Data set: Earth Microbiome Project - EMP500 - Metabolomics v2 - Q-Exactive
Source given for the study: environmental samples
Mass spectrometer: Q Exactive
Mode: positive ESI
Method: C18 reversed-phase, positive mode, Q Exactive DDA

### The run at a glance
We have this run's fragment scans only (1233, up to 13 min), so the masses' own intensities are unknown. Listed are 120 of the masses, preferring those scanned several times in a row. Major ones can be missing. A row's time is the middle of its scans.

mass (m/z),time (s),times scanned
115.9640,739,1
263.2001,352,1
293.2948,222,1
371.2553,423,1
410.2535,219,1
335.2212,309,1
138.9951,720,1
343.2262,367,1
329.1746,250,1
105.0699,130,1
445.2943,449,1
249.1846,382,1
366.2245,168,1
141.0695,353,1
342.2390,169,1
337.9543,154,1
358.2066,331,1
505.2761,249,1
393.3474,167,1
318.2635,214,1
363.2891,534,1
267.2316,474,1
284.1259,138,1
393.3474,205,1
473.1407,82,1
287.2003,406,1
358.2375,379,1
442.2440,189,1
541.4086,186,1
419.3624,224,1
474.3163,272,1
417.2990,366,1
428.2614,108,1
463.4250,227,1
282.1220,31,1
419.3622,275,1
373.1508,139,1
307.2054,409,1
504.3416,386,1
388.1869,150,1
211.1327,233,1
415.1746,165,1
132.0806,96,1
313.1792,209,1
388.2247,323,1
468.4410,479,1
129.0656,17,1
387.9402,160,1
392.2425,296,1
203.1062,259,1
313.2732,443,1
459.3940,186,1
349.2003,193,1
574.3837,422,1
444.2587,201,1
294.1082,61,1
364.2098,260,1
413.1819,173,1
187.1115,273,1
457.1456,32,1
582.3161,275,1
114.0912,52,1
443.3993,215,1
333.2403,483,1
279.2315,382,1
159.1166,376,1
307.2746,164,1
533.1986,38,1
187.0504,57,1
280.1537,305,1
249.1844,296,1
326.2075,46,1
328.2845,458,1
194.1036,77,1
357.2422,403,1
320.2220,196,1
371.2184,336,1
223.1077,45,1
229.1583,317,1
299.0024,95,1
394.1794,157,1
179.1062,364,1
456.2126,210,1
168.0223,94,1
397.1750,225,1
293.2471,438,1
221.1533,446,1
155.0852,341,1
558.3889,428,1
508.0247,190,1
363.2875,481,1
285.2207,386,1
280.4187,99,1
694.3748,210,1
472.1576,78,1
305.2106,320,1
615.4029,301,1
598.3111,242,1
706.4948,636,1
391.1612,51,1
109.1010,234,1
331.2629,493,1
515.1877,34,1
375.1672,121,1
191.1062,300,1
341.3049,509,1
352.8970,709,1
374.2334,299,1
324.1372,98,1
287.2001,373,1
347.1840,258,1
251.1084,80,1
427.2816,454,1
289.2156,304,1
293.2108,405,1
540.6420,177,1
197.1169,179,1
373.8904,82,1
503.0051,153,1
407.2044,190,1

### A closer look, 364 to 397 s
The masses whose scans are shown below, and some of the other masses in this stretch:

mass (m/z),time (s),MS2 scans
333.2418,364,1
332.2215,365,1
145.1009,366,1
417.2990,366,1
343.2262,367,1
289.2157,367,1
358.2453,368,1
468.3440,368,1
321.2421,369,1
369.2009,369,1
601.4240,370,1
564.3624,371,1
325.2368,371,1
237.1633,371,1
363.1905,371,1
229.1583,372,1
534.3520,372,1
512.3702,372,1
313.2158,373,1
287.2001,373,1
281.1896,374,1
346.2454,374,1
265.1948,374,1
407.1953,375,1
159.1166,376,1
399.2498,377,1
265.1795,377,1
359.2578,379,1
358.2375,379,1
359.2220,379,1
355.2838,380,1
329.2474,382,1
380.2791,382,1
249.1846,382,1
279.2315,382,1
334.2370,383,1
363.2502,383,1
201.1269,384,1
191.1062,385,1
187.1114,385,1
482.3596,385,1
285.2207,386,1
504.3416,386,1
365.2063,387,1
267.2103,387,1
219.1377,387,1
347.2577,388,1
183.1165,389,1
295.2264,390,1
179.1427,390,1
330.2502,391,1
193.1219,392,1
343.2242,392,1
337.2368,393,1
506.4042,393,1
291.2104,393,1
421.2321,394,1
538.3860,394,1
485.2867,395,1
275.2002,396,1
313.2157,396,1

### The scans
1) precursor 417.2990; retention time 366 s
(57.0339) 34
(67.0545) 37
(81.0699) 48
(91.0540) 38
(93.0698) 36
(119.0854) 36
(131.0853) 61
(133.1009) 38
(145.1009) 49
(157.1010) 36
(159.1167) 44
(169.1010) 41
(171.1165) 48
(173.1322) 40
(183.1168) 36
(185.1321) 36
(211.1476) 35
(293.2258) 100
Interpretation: Ranked ion formulas (unconfirmed): C26H41O4+ 0.87. Assuming C26H41O4+: fragments: 211.1476 C16H19+, 185.1321 C14H17+, 183.1168 C14H15+, 173.1322 C13H17+, 171.1165 C13H15+, 169.1010 C13H13+, 159.1167 C12H15+, 157.1010 C12H13+, 145.1009 C11H13+, 133.1009 C10H13+, 119.0854 C9H11+, 93.0698 C7H9+, 91.0540 C7H7+, 81.0699 C6H9+, 67.0545 C5H7+, 57.0339 C3H5O+. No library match.

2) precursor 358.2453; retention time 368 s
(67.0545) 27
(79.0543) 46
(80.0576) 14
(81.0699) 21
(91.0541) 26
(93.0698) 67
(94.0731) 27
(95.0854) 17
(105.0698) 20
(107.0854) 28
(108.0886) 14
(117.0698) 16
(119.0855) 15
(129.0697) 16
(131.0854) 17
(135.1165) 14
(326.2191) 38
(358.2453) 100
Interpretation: Ion formula C23H33O3+; adduct and structure open. The selected precursor is its M+1 isotope peak.

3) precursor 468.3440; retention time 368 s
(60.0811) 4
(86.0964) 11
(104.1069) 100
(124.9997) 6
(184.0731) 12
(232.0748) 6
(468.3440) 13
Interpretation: Probably LPC O-15:0, C23H50NO6P, as [M+H]+.
Peak formulas, by exact mass: 468.3440 C23H51NO6P+ precursor; 184.0731 C5H15NO4P+; 124.9997 C2H6O4P+; 104.1069 C5H14NO+; 86.0964 C5H12N+; 60.0811 C3H10N+

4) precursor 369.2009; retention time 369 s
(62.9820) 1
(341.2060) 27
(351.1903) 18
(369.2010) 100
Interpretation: Mass differences fit H2O to 351.1903, CO to 341.2060. Ranked ion formulas (unconfirmed): C18H29N2O6+ 0.89. The first would be C18H28N2O6 as [M+H]+. Assuming C18H29N2O6+: peaks explained: 351.1903 C18H27N2O5+, 341.2060 C17H29N2O5+. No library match.

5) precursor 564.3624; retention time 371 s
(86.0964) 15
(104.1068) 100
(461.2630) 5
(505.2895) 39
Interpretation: Best ion formula, uncertain: C26H56NNaO8P+.
Peak formulas, by exact mass: 505.2895 C23H47NaO8P+ (C3H9N lost); 461.2630 C21H43NaO7P+; 104.1068 C5H14NO+; 86.0964 C5H12N+

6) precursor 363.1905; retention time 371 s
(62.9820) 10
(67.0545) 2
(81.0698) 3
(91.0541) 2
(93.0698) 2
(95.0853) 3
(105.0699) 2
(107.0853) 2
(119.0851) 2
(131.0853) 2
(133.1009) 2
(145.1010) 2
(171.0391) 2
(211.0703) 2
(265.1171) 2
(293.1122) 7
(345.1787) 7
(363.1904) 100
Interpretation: Mass differences fit H2O to 345.1787. Fragments with one fitting formula: 145.1010 C11H13+, 133.1009 C10H13+, 119.0851 C9H11+, 107.0853 C8H11+, 105.0699 C8H9+, 95.0853 C7H11+, 93.0698 C7H9+, 91.0541 C7H7+, 81.0698 C6H9+, 67.0545 C5H7+. Often a marker: 91.0541 (benzyl or tropylium); isomers are possible. No confident formula. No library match.

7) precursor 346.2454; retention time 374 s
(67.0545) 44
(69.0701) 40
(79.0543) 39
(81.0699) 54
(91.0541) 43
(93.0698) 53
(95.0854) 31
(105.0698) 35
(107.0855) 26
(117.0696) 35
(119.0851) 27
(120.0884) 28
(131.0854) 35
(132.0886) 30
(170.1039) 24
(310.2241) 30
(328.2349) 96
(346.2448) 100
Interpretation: Ion formula C22H33O3+; adduct and structure open. The selected precursor is its M+1 isotope peak.

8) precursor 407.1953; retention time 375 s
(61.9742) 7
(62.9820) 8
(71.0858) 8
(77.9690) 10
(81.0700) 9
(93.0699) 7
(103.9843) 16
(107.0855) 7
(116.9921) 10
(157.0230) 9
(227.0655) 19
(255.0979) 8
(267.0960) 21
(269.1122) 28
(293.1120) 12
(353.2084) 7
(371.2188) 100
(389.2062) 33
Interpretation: Best ion formula, uncertain: C21H33ClNaO4+.

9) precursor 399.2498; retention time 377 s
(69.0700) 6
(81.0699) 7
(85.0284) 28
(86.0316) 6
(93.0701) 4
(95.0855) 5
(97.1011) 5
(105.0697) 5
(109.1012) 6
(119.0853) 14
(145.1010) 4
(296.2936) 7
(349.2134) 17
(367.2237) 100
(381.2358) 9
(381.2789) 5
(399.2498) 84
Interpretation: Best ion formula, uncertain: C23H36NaO4+.
Peak formulas, by exact mass: 399.2498 C23H36NaO4+ precursor; 367.2237 C22H32NaO3+ (CH4O lost); 145.1010 C11H13+; 119.0853 C9H11+; 109.1012 C8H13+; 105.0697 C8H9+; 97.1011 C7H13+; 95.0855 C7H11+; 93.0701 C7H9+; 85.0284 C4H5O2+; 81.0699 C6H9+; 69.0700 C5H9+

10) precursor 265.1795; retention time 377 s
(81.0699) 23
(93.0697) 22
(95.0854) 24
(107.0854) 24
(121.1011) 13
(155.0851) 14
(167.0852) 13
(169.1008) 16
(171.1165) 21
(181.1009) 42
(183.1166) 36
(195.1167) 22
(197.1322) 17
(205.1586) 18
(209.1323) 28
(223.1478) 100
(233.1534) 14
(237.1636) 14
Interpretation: Best ion formula, uncertain: C16H25O3+.
Peak formulas, by exact mass: 233.1534 C15H21O2+ (CH4O lost); 205.1586 C14H21O+ (C2H4O2 lost); 197.1322 C15H17+; 195.1167 C15H15+; 183.1166 C14H15+; 181.1009 C14H13+; 171.1165 C13H15+; 169.1008 C13H13+; 167.0852 C13H11+; 121.1011 C9H13+; 107.0854 C8H11+; 95.0854 C7H11+; 93.0697 C7H9+; 81.0699 C6H9+

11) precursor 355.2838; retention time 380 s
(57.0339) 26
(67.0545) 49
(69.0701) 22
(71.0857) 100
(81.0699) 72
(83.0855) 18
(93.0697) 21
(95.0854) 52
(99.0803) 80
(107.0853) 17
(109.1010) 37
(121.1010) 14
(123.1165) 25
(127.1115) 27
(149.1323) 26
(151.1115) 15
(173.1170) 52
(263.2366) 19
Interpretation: A weak lead: MG 18:2, C21H38O4, [M+H]+.
Peak formulas, by exact mass: 263.2366 C18H31O+ (C3H8O3 lost); 173.1170 C9H17O3+; 151.1115 C10H15O+; 149.1323 C11H17+; 127.1115 C8H15O+; 123.1165 C9H15+; 121.1010 C9H13+; 109.1010 C8H13+; 107.0853 C8H11+; 99.0803 C6H11O+; 95.0854 C7H11+; 93.0697 C7H9+; 83.0855 C6H11+; 81.0699 C6H9+; 71.0857 C5H11+; 69.0701 C5H9+; 67.0545 C5H7+; 57.0339 C3H5O+

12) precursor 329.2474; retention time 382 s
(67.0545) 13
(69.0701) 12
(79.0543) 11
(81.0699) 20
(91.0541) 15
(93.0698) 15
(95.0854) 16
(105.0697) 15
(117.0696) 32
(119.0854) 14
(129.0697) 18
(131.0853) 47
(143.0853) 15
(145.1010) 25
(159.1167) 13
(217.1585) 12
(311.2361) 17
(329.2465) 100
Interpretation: Probably FA 22:5;O, C22H34O3, as [M+H-H2O]+.
Peak formulas, by exact mass: 329.2465 C22H33O2+ precursor; 311.2361 C22H31O+ (H2O lost); 217.1585 C15H21O+; 159.1167 C12H15+; 145.1010 C11H13+; 143.0853 C11H11+; 129.0697 C10H9+; 119.0854 C9H11+; 117.0696 C9H9+; 105.0697 C8H9+; 95.0854 C7H11+; 93.0698 C7H9+; 91.0541 C7H7+; 81.0699 C6H9+; 79.0543 C6H7+; 69.0701 C5H9+; 67.0545 C5H7+

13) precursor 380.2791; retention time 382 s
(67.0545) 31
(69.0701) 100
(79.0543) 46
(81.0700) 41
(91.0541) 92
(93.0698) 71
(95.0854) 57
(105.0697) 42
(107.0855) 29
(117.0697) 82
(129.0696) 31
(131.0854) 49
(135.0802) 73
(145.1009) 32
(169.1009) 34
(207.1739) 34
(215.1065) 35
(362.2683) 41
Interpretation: Ion formula C22H38NO4+; adduct and structure open.
Peak formulas, by exact mass: 362.2683 C22H36NO3+ (H2O lost); 207.1739 C14H23O+; 169.1009 C13H13+; 145.1009 C11H13+; 135.0802 C9H11O+; 129.0696 C10H9+; 117.0697 C9H9+; 107.0855 C8H11+; 105.0697 C8H9+; 95.0854 C7H11+; 93.0698 C7H9+; 91.0541 C7H7+; 81.0700 C6H9+; 79.0543 C6H7+; 69.0701 C5H9+; 67.0545 C5H7+

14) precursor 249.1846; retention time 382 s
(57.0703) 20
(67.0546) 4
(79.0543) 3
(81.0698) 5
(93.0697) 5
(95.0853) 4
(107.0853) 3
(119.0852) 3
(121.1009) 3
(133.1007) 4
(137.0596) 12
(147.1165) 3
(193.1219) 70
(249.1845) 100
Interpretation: Tentatively 3',5'-Bis(tert-butyl)-4'-hydroxyacetophenone, CC(=O)c1cc(C(C)(C)C)c(O)c(C(C)(C)C)c1 (C16H24O2, [M+H]+).
Possible structures for C16H24O2 [M+H]+ (probability): 3',5'-Bis(tert-butyl)-4'-hydroxyacetophenone, CC(=O)c1cc(C(C)(C)C)c(O)c(C(C)(C)C)c1 (0.63); something else (0.37)
Peak formulas, by exact mass: 249.1845 C16H25O2+ precursor; 193.1219 C12H17O2+ (C4H8 lost); 147.1165 C11H15+; 137.0596 C8H9O2+; 133.1007 C10H13+; 121.1009 C9H13+; 119.0852 C9H11+; 107.0853 C8H11+; 95.0853 C7H11+; 93.0697 C7H9+; 81.0698 C6H9+; 79.0543 C6H7+; 67.0546 C5H7+; 57.0703 C4H9+

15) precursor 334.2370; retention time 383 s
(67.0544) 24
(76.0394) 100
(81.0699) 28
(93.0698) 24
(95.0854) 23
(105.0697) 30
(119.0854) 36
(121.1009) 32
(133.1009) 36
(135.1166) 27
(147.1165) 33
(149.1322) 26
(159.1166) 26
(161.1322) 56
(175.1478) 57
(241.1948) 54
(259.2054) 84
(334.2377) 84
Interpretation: A weak lead: FA 18:4 amide of glycine, C20H31NO3, [M+H]+.
Peak formulas, by exact mass: 334.2377 C20H32NO3+ precursor; 259.2054 C18H27O+ (C2H5NO2 lost); 241.1948 C18H25+ (C2H7NO3 lost); 175.1478 C13H19+; 161.1322 C12H17+; 159.1166 C12H15+; 149.1322 C11H17+; 147.1165 C11H15+; 135.1166 C10H15+; 133.1009 C10H13+; 121.1009 C9H13+; 119.0854 C9H11+; 105.0697 C8H9+; 95.0854 C7H11+; 93.0698 C7H9+; 81.0699 C6H9+; 76.0394 C2H6NO2+; 67.0544 C5H7+

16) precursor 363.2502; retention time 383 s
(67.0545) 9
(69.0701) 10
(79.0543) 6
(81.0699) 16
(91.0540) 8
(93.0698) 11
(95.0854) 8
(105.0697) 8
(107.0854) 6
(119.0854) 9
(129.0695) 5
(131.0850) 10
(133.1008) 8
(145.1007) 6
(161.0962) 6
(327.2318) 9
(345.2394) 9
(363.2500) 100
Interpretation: Best ion formula, uncertain: C20H36NaO4+. This scan alone may not settle the call.
Peak formulas, by exact mass: 363.2500 C20H36NaO4+ precursor; 345.2394 C20H34NaO3+ (H2O lost); 161.0962 C11H13O+; 145.1007 C11H13+; 133.1008 C10H13+; 129.0695 C10H9+; 119.0854 C9H11+; 107.0854 C8H11+; 105.0697 C8H9+; 95.0854 C7H11+; 93.0698 C7H9+; 91.0540 C7H7+; 81.0699 C6H9+; 79.0543 C6H7+; 69.0701 C5H9+; 67.0545 C5H7+

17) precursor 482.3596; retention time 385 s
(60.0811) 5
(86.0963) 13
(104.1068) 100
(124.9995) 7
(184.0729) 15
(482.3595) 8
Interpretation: C24H52NO6P, seen as [M+H]+: LPC O-16:0.
Peak formulas, by exact mass: 482.3595 C24H53NO6P+ precursor; 184.0729 C5H15NO4P+; 124.9995 C2H6O4P+; 104.1068 C5H14NO+; 86.0963 C5H12N+; 60.0811 C3H10N+

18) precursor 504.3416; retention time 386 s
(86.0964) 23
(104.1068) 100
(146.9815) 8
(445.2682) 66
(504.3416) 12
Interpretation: Comes out with scan 17, and the two masses fit one molecule, C24H52NO6P, as [M+H]+ there and [M+Na]+ here. A weak lead: LPC O-16:0, C24H52NO6P, [M+Na]+.
Peak formulas, by exact mass: 504.3416 C24H52NNaO6P+ precursor; 445.2682 C21H43NaO6P+ (C3H9N lost); 146.9815 C2H5NaO4P+; 104.1068 C5H14NO+; 86.0964 C5H12N+

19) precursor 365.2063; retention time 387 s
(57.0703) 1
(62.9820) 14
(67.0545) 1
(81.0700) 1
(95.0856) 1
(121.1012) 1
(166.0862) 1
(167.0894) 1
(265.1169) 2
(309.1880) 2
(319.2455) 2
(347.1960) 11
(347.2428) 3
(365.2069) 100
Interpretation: Mass differences fit H2O to 347.1960. Fragments with one fitting formula: 166.0862 C9H12NO2+, 95.0856 C7H11+, 81.0700 C6H9+, 57.0703 C4H9+. No confident formula. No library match.

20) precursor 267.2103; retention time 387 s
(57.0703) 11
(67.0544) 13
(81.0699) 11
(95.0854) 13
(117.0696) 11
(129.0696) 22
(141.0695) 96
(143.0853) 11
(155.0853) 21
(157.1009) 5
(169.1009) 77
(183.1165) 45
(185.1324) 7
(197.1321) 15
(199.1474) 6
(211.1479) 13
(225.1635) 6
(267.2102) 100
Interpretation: Ion formula C20H27+; adduct and structure open.
Peak formulas, by exact mass: 267.2102 C20H27+ precursor; 225.1635 C17H21+ (C3H6 lost); 211.1479 C16H19+ (C4H8 lost); 199.1474 C15H19+ (C5H8 lost); 197.1321 C15H17+ (C5H10 lost); 185.1324 C14H17+ (C6H10 lost); 183.1165 C14H15+ (C6H12 lost); 169.1009 C13H13+ (C7H14 lost); 157.1009 C12H13+; 155.0853 C12H11+; 143.0853 C11H11+; 141.0695 C11H9+; 129.0696 C10H9+; 117.0696 C9H9+; 95.0854 C7H11+; 81.0699 C6H9+; 67.0544 C5H7+; 57.0703 C4H9+

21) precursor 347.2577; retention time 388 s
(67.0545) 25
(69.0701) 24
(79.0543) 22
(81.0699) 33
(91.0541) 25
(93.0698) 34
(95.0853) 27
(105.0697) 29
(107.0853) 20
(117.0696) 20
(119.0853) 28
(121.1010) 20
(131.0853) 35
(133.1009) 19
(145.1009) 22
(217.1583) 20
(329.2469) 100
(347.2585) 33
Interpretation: Ion formula C22H35O3+; adduct and structure open.
Peak formulas, by exact mass: 347.2585 C22H35O3+ precursor; 329.2469 C22H33O2+ (H2O lost); 217.1583 C15H21O+; 145.1009 C11H13+; 133.1009 C10H13+; 121.1010 C9H13+; 119.0853 C9H11+; 117.0696 C9H9+; 107.0853 C8H11+; 105.0697 C8H9+; 95.0853 C7H11+; 93.0698 C7H9+; 91.0541 C7H7+; 81.0699 C6H9+; 79.0543 C6H7+; 69.0701 C5H9+; 67.0545 C5H7+

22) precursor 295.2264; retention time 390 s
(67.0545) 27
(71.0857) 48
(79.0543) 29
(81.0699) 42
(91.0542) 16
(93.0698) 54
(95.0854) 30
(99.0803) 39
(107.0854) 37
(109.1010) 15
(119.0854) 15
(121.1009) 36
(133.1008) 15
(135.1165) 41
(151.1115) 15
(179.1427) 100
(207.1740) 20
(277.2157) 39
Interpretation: Ion C18H31O3+, likely [M+H]+ of C18H30O3; structure open. Class: Fatty Acyls.
Peak formulas, by exact mass: 277.2157 C18H29O2+ (H2O lost); 207.1740 C14H23O+ (C4H8O2 lost); 179.1427 C12H19O+; 151.1115 C10H15O+; 135.1165 C10H15+; 133.1008 C10H13+; 121.1009 C9H13+; 119.0854 C9H11+; 109.1010 C8H13+; 107.0854 C8H11+; 99.0803 C6H11O+; 95.0854 C7H11+; 93.0698 C7H9+; 91.0542 C7H7+; 81.0699 C6H9+; 79.0543 C6H7+; 71.0857 C5H11+; 67.0545 C5H7+

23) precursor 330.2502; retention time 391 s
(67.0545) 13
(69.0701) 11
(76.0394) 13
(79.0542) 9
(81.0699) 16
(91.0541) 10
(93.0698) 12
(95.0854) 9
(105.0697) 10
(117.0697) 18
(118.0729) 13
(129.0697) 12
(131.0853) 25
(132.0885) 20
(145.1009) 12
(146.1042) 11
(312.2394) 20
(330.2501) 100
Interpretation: Ion formula C22H33O2+; adduct and structure open. The selected precursor is its M+1 isotope peak.

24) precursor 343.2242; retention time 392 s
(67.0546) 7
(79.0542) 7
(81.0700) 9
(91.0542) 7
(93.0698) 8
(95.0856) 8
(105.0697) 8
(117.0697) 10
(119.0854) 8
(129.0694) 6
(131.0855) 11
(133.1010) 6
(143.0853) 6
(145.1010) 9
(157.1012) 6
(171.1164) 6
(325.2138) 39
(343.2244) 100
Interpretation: Ion C20H32NaO3+, likely [M+Na]+ of C20H32O3; structure open. This scan alone may not settle the call.
Peak formulas, by exact mass: 343.2244 C20H32NaO3+ precursor; 325.2138 C20H30NaO2+ (H2O lost); 171.1164 C13H15+; 157.1012 C12H13+; 145.1010 C11H13+; 143.0853 C11H11+; 133.1010 C10H13+; 129.0694 C10H9+; 119.0854 C9H11+; 117.0697 C9H9+; 105.0697 C8H9+; 95.0856 C7H11+; 93.0698 C7H9+; 91.0542 C7H7+; 81.0700 C6H9+; 79.0542 C6H7+; 67.0546 C5H7+

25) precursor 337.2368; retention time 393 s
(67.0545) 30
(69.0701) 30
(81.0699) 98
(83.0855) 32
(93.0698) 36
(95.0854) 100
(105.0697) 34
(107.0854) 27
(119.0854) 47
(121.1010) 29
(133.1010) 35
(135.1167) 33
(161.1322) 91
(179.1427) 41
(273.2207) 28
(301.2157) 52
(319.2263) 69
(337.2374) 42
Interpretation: Ion formula C20H33O4+; adduct and structure open.
Peak formulas, by exact mass: 337.2374 C20H33O4+ precursor; 319.2263 C20H31O3+ (H2O lost); 301.2157 C20H29O2+ (2 H2O lost); 273.2207 C19H29O+ (CH2O2 + H2O lost); 179.1427 C12H19O+; 161.1322 C12H17+; 135.1167 C10H15+; 133.1010 C10H13+; 121.1010 C9H13+; 119.0854 C9H11+; 107.0854 C8H11+; 105.0697 C8H9+; 95.0854 C7H11+; 93.0698 C7H9+; 83.0855 C6H11+; 81.0699 C6H9+; 69.0701 C5H9+; 67.0545 C5H7+

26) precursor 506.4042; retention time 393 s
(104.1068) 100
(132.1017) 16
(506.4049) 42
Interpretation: Fragments with one fitting formula: 132.1017 C6H14NO2+, 104.1068 C5H14NO+. Often a marker: 104.1068 (choline); isomers are possible. Ranked ion formulas (unconfirmed): C27H56NO7+ 0.90. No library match.

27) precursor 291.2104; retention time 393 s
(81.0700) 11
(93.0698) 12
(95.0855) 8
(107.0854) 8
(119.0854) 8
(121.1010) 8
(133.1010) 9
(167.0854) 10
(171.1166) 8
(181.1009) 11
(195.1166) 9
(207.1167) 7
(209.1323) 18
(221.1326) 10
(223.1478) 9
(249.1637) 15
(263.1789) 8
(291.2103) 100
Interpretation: Best ion formula, uncertain: C22H27+.
Peak formulas, by exact mass: 291.2103 C22H27+ precursor; 263.1789 C20H23+ (C2H4 lost); 249.1637 C19H21+ (C3H6 lost); 223.1478 C17H19+ (C5H8 lost); 221.1326 C17H17+ (C5H10 lost); 209.1323 C16H17+ (C6H10 lost); 207.1167 C16H15+ (C6H12 lost); 195.1166 C15H15+ (C7H12 lost); 181.1009 C14H13+; 171.1166 C13H15+; 167.0854 C13H11+; 133.1010 C10H13+; 121.1010 C9H13+; 119.0854 C9H11+; 107.0854 C8H11+; 95.0855 C7H11+; 93.0698 C7H9+; 81.0700 C6H9+

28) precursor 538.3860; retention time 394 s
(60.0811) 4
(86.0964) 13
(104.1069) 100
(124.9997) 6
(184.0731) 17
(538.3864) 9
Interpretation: Ion C27H57NO7P+, likely [M+H]+ of C27H56NO7P; structure open. Class: Glycerophospholipids.
Peak formulas, by exact mass: 538.3864 C27H57NO7P+ precursor; 184.0731 C5H15NO4P+; 124.9997 C2H6O4P+; 104.1069 C5H14NO+; 86.0964 C5H12N+; 60.0811 C3H10N+

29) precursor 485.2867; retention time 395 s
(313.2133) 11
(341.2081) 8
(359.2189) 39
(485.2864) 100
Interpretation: Best ion formula, uncertain: C27H42NaO6+.
Peak formulas, by exact mass: 485.2864 C27H42NaO6+ precursor; 359.2189 C20H32NaO4+; 341.2081 C20H30NaO3+; 313.2133 C19H30NaO2+

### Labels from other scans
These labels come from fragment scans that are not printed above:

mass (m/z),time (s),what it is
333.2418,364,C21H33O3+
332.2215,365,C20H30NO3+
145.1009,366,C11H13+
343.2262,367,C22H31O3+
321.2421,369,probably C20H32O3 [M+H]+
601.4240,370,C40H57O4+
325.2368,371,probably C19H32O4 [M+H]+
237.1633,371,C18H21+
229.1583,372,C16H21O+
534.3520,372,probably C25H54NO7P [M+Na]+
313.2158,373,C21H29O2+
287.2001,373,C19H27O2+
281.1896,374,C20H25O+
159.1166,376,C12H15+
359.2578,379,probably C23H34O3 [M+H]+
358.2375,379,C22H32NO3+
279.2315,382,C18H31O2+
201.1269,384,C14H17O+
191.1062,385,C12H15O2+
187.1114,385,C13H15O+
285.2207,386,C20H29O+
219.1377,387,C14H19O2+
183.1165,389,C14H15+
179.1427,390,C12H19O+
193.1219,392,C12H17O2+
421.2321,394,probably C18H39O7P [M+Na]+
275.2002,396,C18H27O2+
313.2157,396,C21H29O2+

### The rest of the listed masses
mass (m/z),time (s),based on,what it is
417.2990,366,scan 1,unknown
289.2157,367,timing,probably [M+H-2H2O]+ of the molecule that gives 325.2368 (C19H32O4)
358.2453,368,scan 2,perhaps an isotope peak of C23H33O3+
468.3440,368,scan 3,"likely LPC O-15:0, C23H50NO6P [M+H]+"
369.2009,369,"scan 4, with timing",probably [M+2Na-H]+ of the molecule that gives 325.2368 (C19H32O4)
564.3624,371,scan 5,tentatively C26H56NNaO8P+
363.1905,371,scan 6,unknown
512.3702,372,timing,probably [M+H]+ of the molecule that gives 534.3520 (C25H54NO7P)
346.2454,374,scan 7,perhaps an isotope peak of C22H33O3+
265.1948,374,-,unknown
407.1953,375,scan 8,tentatively C21H33ClNaO4+
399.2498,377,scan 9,tentatively C23H36NaO4+
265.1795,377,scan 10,tentatively C16H25O3+
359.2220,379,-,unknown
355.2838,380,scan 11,"tentatively MG 18:2, C21H38O4 [M+H]+"
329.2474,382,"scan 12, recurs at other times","likely FA 22:5;O, C22H34O3 [M+H-H2O]+ (perhaps background, or a peak's tail)"
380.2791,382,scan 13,C22H38NO4+
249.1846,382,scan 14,"tentatively 3',5'-Bis(tert-butyl)-4'-hydroxyacetophenone, C16H24O2 [M+H]+, usually a lab contaminant"
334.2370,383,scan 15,"tentatively FA 18:4 amide of glycine, C20H31NO3 [M+H]+"
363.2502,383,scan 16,tentatively C20H36NaO4+
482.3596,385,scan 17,"putatively LPC O-16:0, C24H52NO6P [M+H]+"
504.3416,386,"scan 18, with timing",probably [M+Na]+ of the molecule that gives 482.3596 (putatively LPC O-16:0)
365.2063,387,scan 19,unknown
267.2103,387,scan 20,C20H27+
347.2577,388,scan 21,C22H35O3+
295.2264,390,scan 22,probably C18H30O3 [M+H]+
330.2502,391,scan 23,perhaps an isotope peak of C22H33O2+
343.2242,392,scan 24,probably C20H32O3 [M+Na]+
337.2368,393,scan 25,C20H33O4+
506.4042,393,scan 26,unknown
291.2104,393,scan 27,tentatively C22H27+
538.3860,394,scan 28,probably C27H56NO7P [M+H]+
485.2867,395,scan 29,tentatively C27H42NaO6+

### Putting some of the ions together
- At 371 s, 3 masses probably come from one molecule, C19H32O4: 325.2368 [M+H]+, 289.2157 [M+H-2H2O]+ and 369.2009 [M+2Na-H]+.
- At 372 s, 2 masses probably come from one molecule, C25H54NO7P: 534.3520 [M+Na]+ and 512.3702 [M+H]+.
- At 385 s, 2 masses probably come from one molecule, putatively LPC O-16:0 (C24H52NO6P): 482.3596 [M+H]+ and 504.3416 [M+Na]+.